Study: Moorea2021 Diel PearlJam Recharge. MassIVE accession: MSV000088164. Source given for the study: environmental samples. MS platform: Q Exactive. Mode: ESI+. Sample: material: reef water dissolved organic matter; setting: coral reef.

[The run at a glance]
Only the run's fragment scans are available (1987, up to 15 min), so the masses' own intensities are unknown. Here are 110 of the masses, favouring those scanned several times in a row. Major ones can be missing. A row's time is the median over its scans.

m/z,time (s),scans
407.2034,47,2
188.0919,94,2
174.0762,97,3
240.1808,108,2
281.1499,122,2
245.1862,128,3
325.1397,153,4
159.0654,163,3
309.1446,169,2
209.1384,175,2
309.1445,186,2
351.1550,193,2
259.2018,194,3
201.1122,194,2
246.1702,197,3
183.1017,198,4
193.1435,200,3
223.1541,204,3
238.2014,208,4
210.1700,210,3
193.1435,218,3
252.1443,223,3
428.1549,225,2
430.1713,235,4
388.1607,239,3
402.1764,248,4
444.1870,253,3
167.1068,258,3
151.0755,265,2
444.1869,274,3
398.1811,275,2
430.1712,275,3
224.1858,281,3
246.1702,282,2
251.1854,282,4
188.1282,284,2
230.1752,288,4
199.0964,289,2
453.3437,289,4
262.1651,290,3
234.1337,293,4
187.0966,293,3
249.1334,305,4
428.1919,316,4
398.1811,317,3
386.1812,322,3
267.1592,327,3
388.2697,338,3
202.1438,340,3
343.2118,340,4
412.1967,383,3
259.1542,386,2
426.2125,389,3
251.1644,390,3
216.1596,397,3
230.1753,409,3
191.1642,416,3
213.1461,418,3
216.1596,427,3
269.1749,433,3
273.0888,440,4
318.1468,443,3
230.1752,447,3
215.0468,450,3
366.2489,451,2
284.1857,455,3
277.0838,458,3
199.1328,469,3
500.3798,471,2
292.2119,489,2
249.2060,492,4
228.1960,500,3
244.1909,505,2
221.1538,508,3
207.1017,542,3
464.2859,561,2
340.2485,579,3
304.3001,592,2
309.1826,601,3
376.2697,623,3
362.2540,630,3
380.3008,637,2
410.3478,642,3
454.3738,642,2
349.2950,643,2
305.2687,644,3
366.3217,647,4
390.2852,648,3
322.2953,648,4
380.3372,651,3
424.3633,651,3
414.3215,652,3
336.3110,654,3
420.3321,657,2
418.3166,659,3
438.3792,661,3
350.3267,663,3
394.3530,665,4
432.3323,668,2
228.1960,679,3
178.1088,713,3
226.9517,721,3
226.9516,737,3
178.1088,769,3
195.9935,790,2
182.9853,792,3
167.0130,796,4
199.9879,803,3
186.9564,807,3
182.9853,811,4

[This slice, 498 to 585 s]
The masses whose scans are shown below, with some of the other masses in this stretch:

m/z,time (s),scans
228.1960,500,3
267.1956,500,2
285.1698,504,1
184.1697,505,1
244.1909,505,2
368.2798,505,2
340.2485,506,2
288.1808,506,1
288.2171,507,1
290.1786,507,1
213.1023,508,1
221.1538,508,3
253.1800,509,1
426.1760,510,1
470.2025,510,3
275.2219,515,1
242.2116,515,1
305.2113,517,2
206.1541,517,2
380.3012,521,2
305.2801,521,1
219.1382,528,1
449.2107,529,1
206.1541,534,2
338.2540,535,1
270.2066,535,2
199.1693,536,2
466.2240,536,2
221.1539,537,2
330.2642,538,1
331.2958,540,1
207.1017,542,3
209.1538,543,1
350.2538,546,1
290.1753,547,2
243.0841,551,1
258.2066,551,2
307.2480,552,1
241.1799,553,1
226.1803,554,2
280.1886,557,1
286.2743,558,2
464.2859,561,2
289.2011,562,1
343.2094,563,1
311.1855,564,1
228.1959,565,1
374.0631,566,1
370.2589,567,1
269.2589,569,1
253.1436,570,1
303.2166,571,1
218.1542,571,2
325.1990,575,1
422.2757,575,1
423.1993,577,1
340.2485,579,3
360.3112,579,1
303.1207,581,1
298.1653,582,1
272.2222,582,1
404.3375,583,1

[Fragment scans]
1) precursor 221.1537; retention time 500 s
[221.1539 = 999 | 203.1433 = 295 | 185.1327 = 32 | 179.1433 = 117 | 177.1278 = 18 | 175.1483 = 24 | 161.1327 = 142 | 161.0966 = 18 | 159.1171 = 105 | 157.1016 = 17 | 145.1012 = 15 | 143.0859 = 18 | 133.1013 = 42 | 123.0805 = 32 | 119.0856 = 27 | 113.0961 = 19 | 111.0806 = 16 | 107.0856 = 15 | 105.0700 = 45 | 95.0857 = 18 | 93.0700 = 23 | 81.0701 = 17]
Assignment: Composition C14H21O2+; not identified further.
Peak assignments:
- 81.0701 = C6H9+
- 93.0700 = C7H9+
- 95.0857 = C7H11+
- 105.0700 = C8H9+
- 107.0856 = C8H11+
- 111.0806 = C7H11O+
- 113.0961 = C7H13O+
- 119.0856 = C9H11+
- 123.0805 = C8H11O+ (loss of C6H10O)
- 133.1013 = C10H13+ (loss of C4H8O2)
- 143.0859 = C11H11+
- 145.1012 = C11H13+ (loss of C3H8O2)
- 157.1016 = C12H13+
- 159.1171 = C12H15+ (loss of C2H6O2)
- 161.0966 = C11H13O+ (loss of C3H8O)
- 161.1327 = C12H17+ (loss of C2H4O2)
- 175.1483 = C13H19+ (loss of CH2O2)
- 177.1278 = C12H17O+ (loss of C2H4O)
- 179.1433 = C12H19O+ (loss of C2H2O)
- 185.1327 = C14H17+ (loss of 2 H2O)
- 203.1433 = C14H19O+ (loss of H2O)
- 221.1539 = C14H21O2+ precursor

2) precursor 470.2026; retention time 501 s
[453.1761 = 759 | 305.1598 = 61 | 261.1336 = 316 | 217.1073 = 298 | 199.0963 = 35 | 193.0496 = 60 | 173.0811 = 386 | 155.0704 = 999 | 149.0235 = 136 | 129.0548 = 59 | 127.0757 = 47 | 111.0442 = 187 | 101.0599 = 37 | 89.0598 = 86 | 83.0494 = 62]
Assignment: Ion C22H32NO10+, likely [M+NH4]+ of C22H28O10; structure open. Likely class: Carboxylic acids and derivatives.
Candidates for C22H28O10 [M+NH4]+, with the chance of each:
- O=C1CCCCC(=O)OCCOCCOC(=O)c2ccccc2C(=O)OCCOCCO1 0.43
- O=C1CCCCC(=O)OCCOCCOC(=O)c2cccc(c2)C(=O)OCCOCCO1 0.05
- O=C1CCCCC(=O)OCCOC(=O)c2ccccc2C(=O)OCCOCCOCCO1 (in silico) 0.04
- other 0.48
Peak assignments:
- 83.0494 = C5H7O+
- 89.0598 = C4H9O2+
- 111.0442 = C6H7O2+
- 127.0757 = C7H11O2+
- 129.0548 = C6H9O3+
- 149.0235 = C8H5O3+
- 155.0704 = C8H11O3+
- 173.0811 = C8H13O4+
- 193.0496 = C10H9O4+
- 217.1073 = C10H17O5+
- 261.1336 = C12H21O6+
- 305.1598 = C14H25O7+
- 453.1761 = C22H29O10+ (loss of NH3)

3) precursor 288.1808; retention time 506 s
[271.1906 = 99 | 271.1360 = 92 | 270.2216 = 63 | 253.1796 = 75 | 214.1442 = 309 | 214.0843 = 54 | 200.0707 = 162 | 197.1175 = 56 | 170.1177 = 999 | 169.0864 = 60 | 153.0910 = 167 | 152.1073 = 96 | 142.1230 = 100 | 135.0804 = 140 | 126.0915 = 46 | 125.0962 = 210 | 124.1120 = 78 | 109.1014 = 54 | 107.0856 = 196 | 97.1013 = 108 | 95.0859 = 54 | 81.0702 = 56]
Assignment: Composition C14H26NO5+; not identified further.
Peak assignments:
- 81.0702 = C6H9+
- 95.0859 = C7H11+
- 97.1013 = C7H13+
- 107.0856 = C8H11+
- 109.1014 = C8H13+
- 124.1120 = C8H14N+
- 125.0962 = C8H13O+
- 126.0915 = C7H12NO+
- 135.0804 = C9H11O+
- 142.1230 = C8H16NO+
- 152.1073 = C9H14NO+
- 153.0910 = C9H13O2+
- 169.0864 = C9H13O3+
- 170.1177 = C9H16NO2+
- 197.1175 = C11H17O3+ (loss of C3H9NO2)
- 214.1442 = C11H20NO3+ (loss of C3H6O2)

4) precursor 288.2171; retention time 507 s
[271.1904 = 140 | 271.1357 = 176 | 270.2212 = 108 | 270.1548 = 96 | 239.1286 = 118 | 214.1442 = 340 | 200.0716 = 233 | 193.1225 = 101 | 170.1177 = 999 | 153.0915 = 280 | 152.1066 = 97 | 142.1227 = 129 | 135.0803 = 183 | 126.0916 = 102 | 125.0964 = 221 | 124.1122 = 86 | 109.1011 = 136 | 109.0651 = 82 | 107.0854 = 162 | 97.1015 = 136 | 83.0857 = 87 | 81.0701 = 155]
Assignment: Composition C15H30NO4+; not identified further.
Peak assignments:
- 81.0701 = C6H9+
- 83.0857 = C6H11+
- 97.1015 = C7H13+
- 107.0854 = C8H11+
- 109.0651 = C7H9O+
- 109.1011 = C8H13+
- 124.1122 = C8H14N+
- 125.0964 = C8H13O+
- 126.0916 = C7H12NO+
- 135.0803 = C9H11O+
- 142.1227 = C8H16NO+
- 152.1066 = C9H14NO+
- 153.0915 = C9H13O2+
- 170.1177 = C9H16NO2+
- 193.1225 = C12H17O2+
- 214.1442 = C11H20NO3+ (loss of C4H10O)
- 271.1904 = C15H27O4+ (loss of NH3)

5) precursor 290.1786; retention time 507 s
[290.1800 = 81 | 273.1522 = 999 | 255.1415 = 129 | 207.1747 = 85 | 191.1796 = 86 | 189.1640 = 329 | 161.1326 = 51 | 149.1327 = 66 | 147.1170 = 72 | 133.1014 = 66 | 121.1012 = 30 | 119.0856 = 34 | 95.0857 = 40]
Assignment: Ion C14H28NO3S+, likely [M+NH4]+ of C14H24O3S; structure open.
Peak assignments:
- 95.0857 = C7H11+
- 133.1014 = C10H13+
- 147.1170 = C11H15+
- 149.1327 = C11H17+
- 161.1326 = C12H17+
- 189.1640 = C14H21+
- 191.1796 = C14H23+
- 207.1747 = C14H23O+
- 255.1415 = C14H23O2S+ (loss of H2O + NH3)
- 273.1522 = C14H25O3S+ (loss of NH3)
- 290.1800 = C14H28NO3S+ precursor

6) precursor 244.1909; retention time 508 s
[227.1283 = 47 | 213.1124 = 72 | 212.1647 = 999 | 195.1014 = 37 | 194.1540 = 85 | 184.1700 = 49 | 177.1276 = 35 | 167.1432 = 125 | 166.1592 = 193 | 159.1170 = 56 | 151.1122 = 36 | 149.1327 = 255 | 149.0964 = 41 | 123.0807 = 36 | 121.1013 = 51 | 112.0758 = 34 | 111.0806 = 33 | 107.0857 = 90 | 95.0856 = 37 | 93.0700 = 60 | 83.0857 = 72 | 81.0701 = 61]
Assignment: Composition C13H26NO3+; not identified further. Likely class: Fatty Acyls.
Peak assignments:
- 81.0701 = C6H9+
- 83.0857 = C6H11+
- 93.0700 = C7H9+
- 107.0857 = C8H11+
- 121.1013 = C9H13+
- 149.0964 = C10H13O+
- 149.1327 = C11H17+
- 159.1170 = C12H15+
- 166.1592 = C11H20N+ (loss of C2H6O3)
- 167.1432 = C11H19O+ (loss of C2H7NO2)
- 184.1700 = C11H22NO+ (loss of C2H4O2)
- 194.1540 = C12H20NO+
- 212.1647 = C12H22NO2+ (loss of CH4O)

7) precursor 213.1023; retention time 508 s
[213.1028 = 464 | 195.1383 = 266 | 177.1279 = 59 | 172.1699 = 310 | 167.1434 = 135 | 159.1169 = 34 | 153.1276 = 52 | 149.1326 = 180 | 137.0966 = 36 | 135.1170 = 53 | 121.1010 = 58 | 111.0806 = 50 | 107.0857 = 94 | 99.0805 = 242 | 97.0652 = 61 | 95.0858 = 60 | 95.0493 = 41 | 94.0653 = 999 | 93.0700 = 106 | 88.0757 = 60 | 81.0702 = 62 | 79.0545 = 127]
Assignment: [M+H]+ of C13H12N2O: 1,3-Diphenylurea, O=C(Nc1ccccc1)Nc1ccccc1. Likely class: Benzene and substituted derivatives.
Candidates for C13H12N2O [M+H]+, with the chance of each:
- 1,3-Diphenylurea, O=C(Nc1ccccc1)Nc1ccccc1 0.98
- other 0.02
Peak assignments:
- 79.0545 = C6H7+ (*c1ccccc1)
- 81.0702 = C6H9+
- 93.0700 = C7H9+
- 94.0653 = C6H8N+ (*Nc1ccccc1)
- 95.0493 = C6H7O+
- 97.0652 = C6H9O+
- 213.1028 = C13H13N2O+ precursor

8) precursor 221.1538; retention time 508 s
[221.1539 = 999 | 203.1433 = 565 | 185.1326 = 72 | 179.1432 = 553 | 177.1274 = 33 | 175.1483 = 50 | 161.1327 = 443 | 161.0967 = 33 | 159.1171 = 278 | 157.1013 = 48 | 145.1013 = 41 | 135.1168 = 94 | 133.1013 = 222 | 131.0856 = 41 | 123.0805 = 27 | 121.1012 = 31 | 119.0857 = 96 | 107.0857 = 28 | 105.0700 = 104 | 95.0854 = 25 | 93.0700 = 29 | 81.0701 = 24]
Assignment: Composition C14H21O2+; not identified further.
Peak assignments:
- 81.0701 = C6H9+
- 93.0700 = C7H9+
- 95.0854 = C7H11+
- 105.0700 = C8H9+
- 107.0857 = C8H11+
- 119.0857 = C9H11+
- 121.1012 = C9H13+
- 123.0805 = C8H11O+ (loss of C6H10O)
- 131.0856 = C10H11+ (loss of C4H10O2)
- 133.1013 = C10H13+ (loss of C4H8O2)
- 135.1168 = C10H15+ (loss of C4H6O2)
- 145.1013 = C11H13+ (loss of C3H8O2)
- 157.1013 = C12H13+
- 159.1171 = C12H15+ (loss of C2H6O2)
- 161.0967 = C11H13O+ (loss of C3H8O)
- 161.1327 = C12H17+ (loss of C2H4O2)
- 175.1483 = C13H19+ (loss of CH2O2)
- 177.1274 = C12H17O+ (loss of C2H4O)
- 179.1432 = C12H19O+ (loss of C2H2O)
- 185.1326 = C14H17+ (loss of 2 H2O)
- 203.1433 = C14H19O+ (loss of H2O)
- 221.1539 = C14H21O2+ precursor

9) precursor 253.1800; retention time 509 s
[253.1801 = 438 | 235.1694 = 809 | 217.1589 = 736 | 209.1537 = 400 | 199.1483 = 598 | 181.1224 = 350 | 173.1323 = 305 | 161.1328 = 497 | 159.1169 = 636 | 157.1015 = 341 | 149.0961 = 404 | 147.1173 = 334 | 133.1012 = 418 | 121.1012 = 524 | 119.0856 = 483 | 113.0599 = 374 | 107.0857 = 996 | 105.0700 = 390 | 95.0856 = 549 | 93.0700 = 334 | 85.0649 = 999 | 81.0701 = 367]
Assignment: Composition C15H25O3+; not identified further.
Peak assignments:
- 81.0701 = C6H9+
- 85.0649 = C5H9O+
- 93.0700 = C7H9+
- 95.0856 = C7H11+
- 105.0700 = C8H9+
- 107.0857 = C8H11+
- 113.0599 = C6H9O2+
- 119.0856 = C9H11+
- 121.1012 = C9H13+
- 133.1012 = C10H13+
- 147.1173 = C11H15+
- 149.0961 = C10H13O+
- 157.1015 = C12H13+
- 159.1169 = C12H15+
- 161.1328 = C12H17+ (loss of C3H8O3)
- 173.1323 = C13H17+
- 181.1224 = C11H17O2+ (loss of C4H8O)
- 199.1483 = C15H19+ (loss of 3 H2O)
- 209.1537 = C13H21O2+ (loss of C2H4O)
- 217.1589 = C15H21O+ (loss of 2 H2O)
- 235.1694 = C15H23O2+ (loss of H2O)
- 253.1801 = C15H25O3+ precursor

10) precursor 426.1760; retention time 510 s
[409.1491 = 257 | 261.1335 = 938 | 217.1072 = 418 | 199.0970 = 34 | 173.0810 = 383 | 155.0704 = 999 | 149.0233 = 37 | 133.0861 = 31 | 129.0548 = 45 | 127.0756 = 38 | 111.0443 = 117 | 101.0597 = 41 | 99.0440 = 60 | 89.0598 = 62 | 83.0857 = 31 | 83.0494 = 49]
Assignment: Ion C20H28NO9+, likely [M+NH4]+ of C20H24O9; structure open. Likely class: Carboxylic acids and derivatives.
Candidates for C20H24O9 [M+NH4]+, with the chance of each:
- O=C1CCCCC(=O)OCCOC(=O)c2ccccc2C(=O)OCCOCCO1 0.42
- O=C1CCCCC(=O)OCCOC(=O)c2cccc(c2)C(=O)OCCOCCO1 0.12
- other 0.46
Peak assignments:
- 83.0494 = C5H7O+
- 89.0598 = C4H9O2+
- 99.0440 = C5H7O2+
- 101.0597 = C5H9O2+
- 111.0443 = C6H7O2+
- 129.0548 = C6H9O3+
- 155.0704 = C8H11O3+
- 173.0810 = C8H13O4+
- 217.1072 = C10H17O5+
- 261.1335 = C12H21O6+
- 409.1491 = C20H25O9+ (loss of NH3)

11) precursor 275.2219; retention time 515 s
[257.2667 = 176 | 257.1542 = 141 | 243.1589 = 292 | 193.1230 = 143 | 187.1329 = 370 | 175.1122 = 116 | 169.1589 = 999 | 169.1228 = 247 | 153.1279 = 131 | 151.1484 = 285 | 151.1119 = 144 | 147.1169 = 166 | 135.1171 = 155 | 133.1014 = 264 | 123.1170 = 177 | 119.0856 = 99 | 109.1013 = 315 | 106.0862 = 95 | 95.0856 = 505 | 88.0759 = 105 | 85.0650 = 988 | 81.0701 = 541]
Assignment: Ion C15H31O4+, likely [M+H]+ of C15H30O4; structure open.
Peak assignments:
- 81.0701 = C6H9+
- 85.0650 = C5H9O+
- 95.0856 = C7H11+
- 109.1013 = C8H13+
- 119.0856 = C9H11+
- 123.1170 = C9H15+
- 133.1014 = C10H13+
- 135.1171 = C10H15+
- 147.1169 = C11H15+
- 151.1119 = C10H15O+
- 151.1484 = C11H19+
- 169.1589 = C11H21O+
- 187.1329 = C10H19O3+ (loss of C5H12O)

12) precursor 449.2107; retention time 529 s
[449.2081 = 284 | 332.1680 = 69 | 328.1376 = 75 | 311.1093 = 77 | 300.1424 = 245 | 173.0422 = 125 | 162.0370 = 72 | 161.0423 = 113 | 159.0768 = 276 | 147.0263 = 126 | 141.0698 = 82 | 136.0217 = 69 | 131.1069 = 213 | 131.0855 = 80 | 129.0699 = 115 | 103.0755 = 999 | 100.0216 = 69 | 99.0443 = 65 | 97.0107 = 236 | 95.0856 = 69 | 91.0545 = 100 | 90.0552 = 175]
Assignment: Candidate ion formulas, none certain: C23H33N2O5S+, score 0.74. Top candidate: [M+H]+ of C23H32N2O5S. If C23H33N2O5S+: peaks explained: 332.1680 C19H26NO2S+, 328.1376 C19H22NO2S+, 300.1424 C18H22NOS+, 173.0422 C11H9S+, 162.0370 C9H8NS+, 161.0423 C10H9S+, 159.0768 C6H11N2O3+, 147.0263 C9H7S+, 141.0698 C11H9+, 136.0217 C7H6NS+, 131.1069 C7H15O2+, 131.0855 C10H11+, 129.0699 C10H9+, 103.0755 C5H11O2+, 100.0216 C4H6NS+, 99.0443 C5H7O2+, 97.0107 C5H5S+, 95.0856 C7H11+, 91.0545 C7H7+, 90.0552 C3H8NO2+.

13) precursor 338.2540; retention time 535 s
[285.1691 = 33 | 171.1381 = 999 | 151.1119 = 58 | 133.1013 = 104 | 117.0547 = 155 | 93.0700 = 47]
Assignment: Ion C16H36NO6+, likely [M+NH4]+ of C16H32O6; structure open. This scan alone may not settle the call.
Peak assignments:
- 93.0700 = C7H9+
- 117.0547 = C5H9O3+
- 133.1013 = C10H13+
- 151.1119 = C10H15O+
- 171.1381 = C10H19O2+

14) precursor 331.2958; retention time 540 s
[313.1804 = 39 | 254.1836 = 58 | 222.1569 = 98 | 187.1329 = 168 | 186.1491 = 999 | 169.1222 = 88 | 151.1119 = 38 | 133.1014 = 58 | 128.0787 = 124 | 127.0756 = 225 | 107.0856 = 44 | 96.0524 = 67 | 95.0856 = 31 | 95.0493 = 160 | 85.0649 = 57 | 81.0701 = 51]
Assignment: Fragments with one fitting formula: 127.0756 C7H11O2+, 95.0493 C6H7O+, 85.0649 C5H9O+, 81.0701 C6H9+. Candidate ion formulas, none certain: C18H39N2O3+, score 0.32.

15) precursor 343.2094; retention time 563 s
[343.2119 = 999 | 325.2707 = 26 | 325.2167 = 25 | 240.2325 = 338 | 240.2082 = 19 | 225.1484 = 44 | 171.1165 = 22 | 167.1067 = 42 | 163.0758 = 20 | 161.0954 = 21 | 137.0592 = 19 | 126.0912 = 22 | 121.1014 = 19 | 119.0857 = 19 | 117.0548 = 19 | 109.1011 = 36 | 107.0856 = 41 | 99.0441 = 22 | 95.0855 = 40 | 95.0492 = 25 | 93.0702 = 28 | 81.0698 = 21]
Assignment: Fragments with one fitting formula: 126.0912 C7H12NO+, 121.1014 C9H13+, 119.0857 C9H11+, 117.0548 C5H9O3+, 109.1011 C8H13+, 107.0856 C8H11+, 99.0441 C5H7O2+, 95.0855 C7H11+, 95.0492 C6H7O+, 93.0702 C7H9+, 81.0698 C6H9+.

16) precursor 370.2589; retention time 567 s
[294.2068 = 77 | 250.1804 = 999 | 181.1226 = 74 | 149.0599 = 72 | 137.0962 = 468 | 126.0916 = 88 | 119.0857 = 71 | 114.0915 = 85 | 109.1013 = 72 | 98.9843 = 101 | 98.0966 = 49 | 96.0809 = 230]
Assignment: Ion C20H36NO5+, likely [M+H]+ of C20H35NO5; structure open.
Peak assignments:
- 96.0809 = C6H10N+
- 98.0966 = C6H12N+
- 109.1013 = C8H13+
- 114.0915 = C6H12NO+
- 119.0857 = C9H11+
- 126.0916 = C7H12NO+
- 137.0962 = C9H13O+
- 149.0599 = C9H9O2+
- 181.1226 = C11H17O2+
- 250.1804 = C15H24NO2+
- 294.2068 = C17H28NO3+ (loss of C3H8O2)

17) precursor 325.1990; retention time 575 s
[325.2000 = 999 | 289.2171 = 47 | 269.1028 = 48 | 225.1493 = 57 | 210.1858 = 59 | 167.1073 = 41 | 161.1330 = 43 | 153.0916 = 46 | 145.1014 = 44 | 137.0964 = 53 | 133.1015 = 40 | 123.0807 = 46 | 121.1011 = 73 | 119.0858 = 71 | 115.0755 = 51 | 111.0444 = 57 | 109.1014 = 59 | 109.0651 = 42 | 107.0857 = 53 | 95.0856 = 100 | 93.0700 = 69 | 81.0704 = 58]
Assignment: Ion C16H30NaO5+, likely [M+Na]+ of C16H30O5; structure open. Another ion of the same compound would help confirm this.
Peak assignments:
- 81.0704 = C6H9+
- 93.0700 = C7H9+
- 95.0856 = C7H11+
- 107.0857 = C8H11+
- 109.0651 = C7H9O+
- 109.1014 = C8H13+
- 111.0444 = C6H7O2+
- 115.0755 = C6H11O2+
- 119.0858 = C9H11+
- 121.1011 = C9H13+
- 123.0807 = C8H11O+
- 133.1015 = C10H13+
- 137.0964 = C9H13O+
- 145.1014 = C11H13+
- 153.0916 = C9H13O2+
- 161.1330 = C12H17+
- 167.1073 = C10H15O2+
- 225.1493 = C13H21O3+
- 325.2000 = C16H30NaO5+ precursor

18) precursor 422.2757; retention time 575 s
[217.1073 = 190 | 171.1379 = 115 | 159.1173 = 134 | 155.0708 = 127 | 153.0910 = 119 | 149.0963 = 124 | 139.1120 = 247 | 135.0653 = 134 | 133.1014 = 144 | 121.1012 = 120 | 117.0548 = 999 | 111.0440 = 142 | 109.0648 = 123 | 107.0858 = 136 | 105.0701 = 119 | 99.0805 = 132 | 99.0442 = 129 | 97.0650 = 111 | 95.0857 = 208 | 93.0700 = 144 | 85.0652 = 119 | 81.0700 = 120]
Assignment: Ion formula probably C20H40NO8+.
Peak assignments:
- 81.0700 = C6H9+
- 85.0652 = C5H9O+
- 93.0700 = C7H9+
- 95.0857 = C7H11+
- 97.0650 = C6H9O+
- 99.0442 = C5H7O2+
- 99.0805 = C6H11O+
- 105.0701 = C8H9+
- 107.0858 = C8H11+
- 109.0648 = C7H9O+
- 111.0440 = C6H7O2+
- 117.0548 = C5H9O3+
- 121.1012 = C9H13+
- 133.1014 = C10H13+
- 135.0653 = C5H11O4+
- 139.1120 = C9H15O+
- 149.0963 = C10H13O+
- 153.0910 = C9H13O2+
- 155.0708 = C8H11O3+
- 159.1173 = C12H15+
- 171.1379 = C10H19O2+
- 217.1073 = C10H17O5+

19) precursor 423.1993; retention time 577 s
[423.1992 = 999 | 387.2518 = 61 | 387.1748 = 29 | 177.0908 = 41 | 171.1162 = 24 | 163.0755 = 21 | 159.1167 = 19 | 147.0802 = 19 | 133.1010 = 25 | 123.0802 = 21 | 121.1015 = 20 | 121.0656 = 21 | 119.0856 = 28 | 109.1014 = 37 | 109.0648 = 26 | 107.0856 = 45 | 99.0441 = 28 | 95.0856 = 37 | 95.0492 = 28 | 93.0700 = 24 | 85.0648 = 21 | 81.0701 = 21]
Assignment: Ion formula probably C20H32NaO8+. This scan alone may not settle the call.
Peak assignments:
- 81.0701 = C6H9+
- 85.0648 = C5H9O+
- 93.0700 = C7H9+
- 95.0492 = C6H7O+
- 95.0856 = C7H11+
- 99.0441 = C5H7O2+
- 107.0856 = C8H11+
- 109.0648 = C7H9O+
- 109.1014 = C8H13+
- 119.0856 = C9H11+
- 121.0656 = C8H9O+
- 121.1015 = C9H13+
- 123.0802 = C8H11O+
- 133.1010 = C10H13+
- 147.0802 = C10H11O+
- 159.1167 = C12H15+
- 163.0755 = C10H11O2+
- 171.1162 = C13H15+
- 177.0908 = C11H13O2+
- 423.1992 = C20H32NaO8+ precursor

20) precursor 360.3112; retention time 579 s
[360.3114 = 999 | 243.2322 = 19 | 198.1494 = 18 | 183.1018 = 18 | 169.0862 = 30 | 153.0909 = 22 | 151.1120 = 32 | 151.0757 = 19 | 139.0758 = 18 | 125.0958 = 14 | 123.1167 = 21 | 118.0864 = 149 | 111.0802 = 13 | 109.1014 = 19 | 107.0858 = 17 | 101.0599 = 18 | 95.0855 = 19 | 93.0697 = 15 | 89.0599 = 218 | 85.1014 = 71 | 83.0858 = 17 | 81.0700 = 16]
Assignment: Ion formula probably C20H42NO4+. This scan alone may not settle the call.
Peak assignments:
- 81.0700 = C6H9+
- 83.0858 = C6H11+
- 85.1014 = C6H13+
- 93.0697 = C7H9+
- 95.0855 = C7H11+
- 101.0599 = C5H9O2+
- 107.0858 = C8H11+
- 109.1014 = C8H13+
- 111.0802 = C7H11O+
- 118.0864 = C5H12NO2+
- 123.1167 = C9H15+
- 125.0958 = C8H13O+
- 139.0758 = C8H11O2+
- 151.0757 = C9H11O2+
- 151.1120 = C10H15O+
- 153.0909 = C9H13O2+
- 169.0862 = C9H13O3+
- 183.1018 = C10H15O3+
- 198.1494 = C11H20NO2+
- 243.2322 = C15H31O2+
- 360.3114 = C20H42NO4+ precursor

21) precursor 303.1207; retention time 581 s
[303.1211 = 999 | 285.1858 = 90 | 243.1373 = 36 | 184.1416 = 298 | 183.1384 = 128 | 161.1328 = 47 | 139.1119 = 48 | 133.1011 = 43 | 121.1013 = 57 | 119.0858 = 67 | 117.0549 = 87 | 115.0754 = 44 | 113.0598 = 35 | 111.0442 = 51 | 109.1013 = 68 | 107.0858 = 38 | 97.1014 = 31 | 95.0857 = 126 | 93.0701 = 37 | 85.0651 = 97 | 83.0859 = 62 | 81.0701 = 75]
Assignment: Ion formula probably C15H20NaO5+. This scan alone may not settle the call.
Peak assignments:
- 81.0701 = C6H9+
- 83.0859 = C6H11+
- 85.0651 = C5H9O+
- 93.0701 = C7H9+
- 95.0857 = C7H11+
- 97.1014 = C7H13+
- 107.0858 = C8H11+
- 109.1013 = C8H13+
- 111.0442 = C6H7O2+
- 113.0598 = C6H9O2+
- 115.0754 = C6H11O2+
- 117.0549 = C5H9O3+
- 119.0858 = C9H11+
- 121.1013 = C9H13+
- 133.1011 = C10H13+
- 139.1119 = C9H15O+
- 161.1328 = C12H17+
- 183.1384 = C11H19O2+
- 303.1211 = C15H20NaO5+ precursor

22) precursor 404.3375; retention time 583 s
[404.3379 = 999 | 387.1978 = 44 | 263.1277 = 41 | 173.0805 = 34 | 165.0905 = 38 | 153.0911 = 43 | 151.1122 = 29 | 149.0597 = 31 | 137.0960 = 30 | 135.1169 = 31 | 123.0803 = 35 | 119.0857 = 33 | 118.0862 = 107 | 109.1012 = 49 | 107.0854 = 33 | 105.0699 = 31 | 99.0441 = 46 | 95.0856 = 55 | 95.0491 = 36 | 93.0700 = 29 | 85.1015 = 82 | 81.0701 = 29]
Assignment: Candidate ion formulas, none certain: C22H46NO5+, score 0.79. If C22H46NO5+: assigned ions: 173.0805 C8H13O4+, 165.0905 C10H13O2+, 153.0911 C9H13O2+, 151.1122 C10H15O+, 149.0597 C9H9O2+, 137.0960 C9H13O+, 135.1169 C10H15+, 123.0803 C8H11O+, 119.0857 C9H11+, 109.1012 C8H13+, 107.0854 C8H11+, 105.0699 C8H9+, 99.0441 C5H7O2+, 95.0856 C7H11+, 95.0491 C6H7O+, 93.0700 C7H9+, 85.1015 C6H13+, 81.0701 C6H9+.

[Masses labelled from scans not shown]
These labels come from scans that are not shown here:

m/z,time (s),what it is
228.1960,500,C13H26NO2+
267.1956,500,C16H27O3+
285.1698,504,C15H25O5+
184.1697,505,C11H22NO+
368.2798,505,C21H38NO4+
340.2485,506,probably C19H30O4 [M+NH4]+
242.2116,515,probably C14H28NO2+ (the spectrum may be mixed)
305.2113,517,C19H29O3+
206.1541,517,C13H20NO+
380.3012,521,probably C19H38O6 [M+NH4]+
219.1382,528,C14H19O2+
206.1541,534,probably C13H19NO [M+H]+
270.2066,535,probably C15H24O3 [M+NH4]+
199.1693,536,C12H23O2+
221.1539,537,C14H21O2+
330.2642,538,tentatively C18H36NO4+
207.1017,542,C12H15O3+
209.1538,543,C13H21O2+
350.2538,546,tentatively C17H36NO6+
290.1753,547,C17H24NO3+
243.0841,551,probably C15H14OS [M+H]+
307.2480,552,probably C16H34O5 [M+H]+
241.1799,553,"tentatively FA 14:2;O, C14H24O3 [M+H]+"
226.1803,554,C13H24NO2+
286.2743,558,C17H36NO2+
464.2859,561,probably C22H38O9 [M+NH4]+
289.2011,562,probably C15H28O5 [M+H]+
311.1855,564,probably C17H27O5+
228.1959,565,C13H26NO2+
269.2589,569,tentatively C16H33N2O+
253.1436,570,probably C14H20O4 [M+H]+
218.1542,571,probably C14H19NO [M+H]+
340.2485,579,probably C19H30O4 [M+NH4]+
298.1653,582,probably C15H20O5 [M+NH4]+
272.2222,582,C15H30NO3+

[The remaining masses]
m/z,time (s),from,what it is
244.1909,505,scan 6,C13H26NO3+
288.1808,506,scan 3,C14H26NO5+
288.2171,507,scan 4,C15H30NO4+
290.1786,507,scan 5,probably C14H24O3S [M+NH4]+
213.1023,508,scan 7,"1,3-Diphenylurea, C13H12N2O [M+H]+, usually a lab contaminant"
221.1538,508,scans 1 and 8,C14H21O2+
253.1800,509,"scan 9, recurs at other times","C15H25O3+ (perhaps background, or a peak's tail)"
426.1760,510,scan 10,probably C20H24O9 [M+NH4]+
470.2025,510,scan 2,probably C22H28O10 [M+NH4]+
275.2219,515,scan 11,probably C15H30O4 [M+H]+
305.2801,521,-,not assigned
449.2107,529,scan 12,not assigned
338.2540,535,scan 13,probably C16H32O6 [M+NH4]+
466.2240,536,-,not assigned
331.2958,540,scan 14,not assigned
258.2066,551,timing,probably [M+NH4]+ of the molecule that gives 241.1799 (tentatively FA 14:2;O)
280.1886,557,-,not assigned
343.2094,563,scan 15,not assigned
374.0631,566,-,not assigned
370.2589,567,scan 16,probably C20H35NO5 [M+H]+
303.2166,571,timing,probably [M+H]+ of the molecule that gives 325.1990 (C16H30O5)
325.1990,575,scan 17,probably C16H30O5 [M+Na]+
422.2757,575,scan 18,tentatively C20H40NO8+
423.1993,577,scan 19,tentatively C20H32NaO8+
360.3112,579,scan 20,tentatively C20H42NO4+
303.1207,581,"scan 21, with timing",probably [M+Na]+ of the molecule that gives 298.1653 (C15H20O5)
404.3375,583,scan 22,not assigned

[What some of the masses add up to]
- At 553 s, 2 masses probably come from one molecule, tentatively FA 14:2;O (C14H24O3): 241.1799 [M+H]+ and 258.2066 [M+NH4]+.
- At 575 s, 2 masses probably come from one molecule, C16H30O5: 325.1990 [M+Na]+ and 303.2166 [M+H]+.
- At 582 s, 2 masses probably come from one molecule, C15H20O5: 298.1653 [M+NH4]+ and 303.1207 [M+Na]+.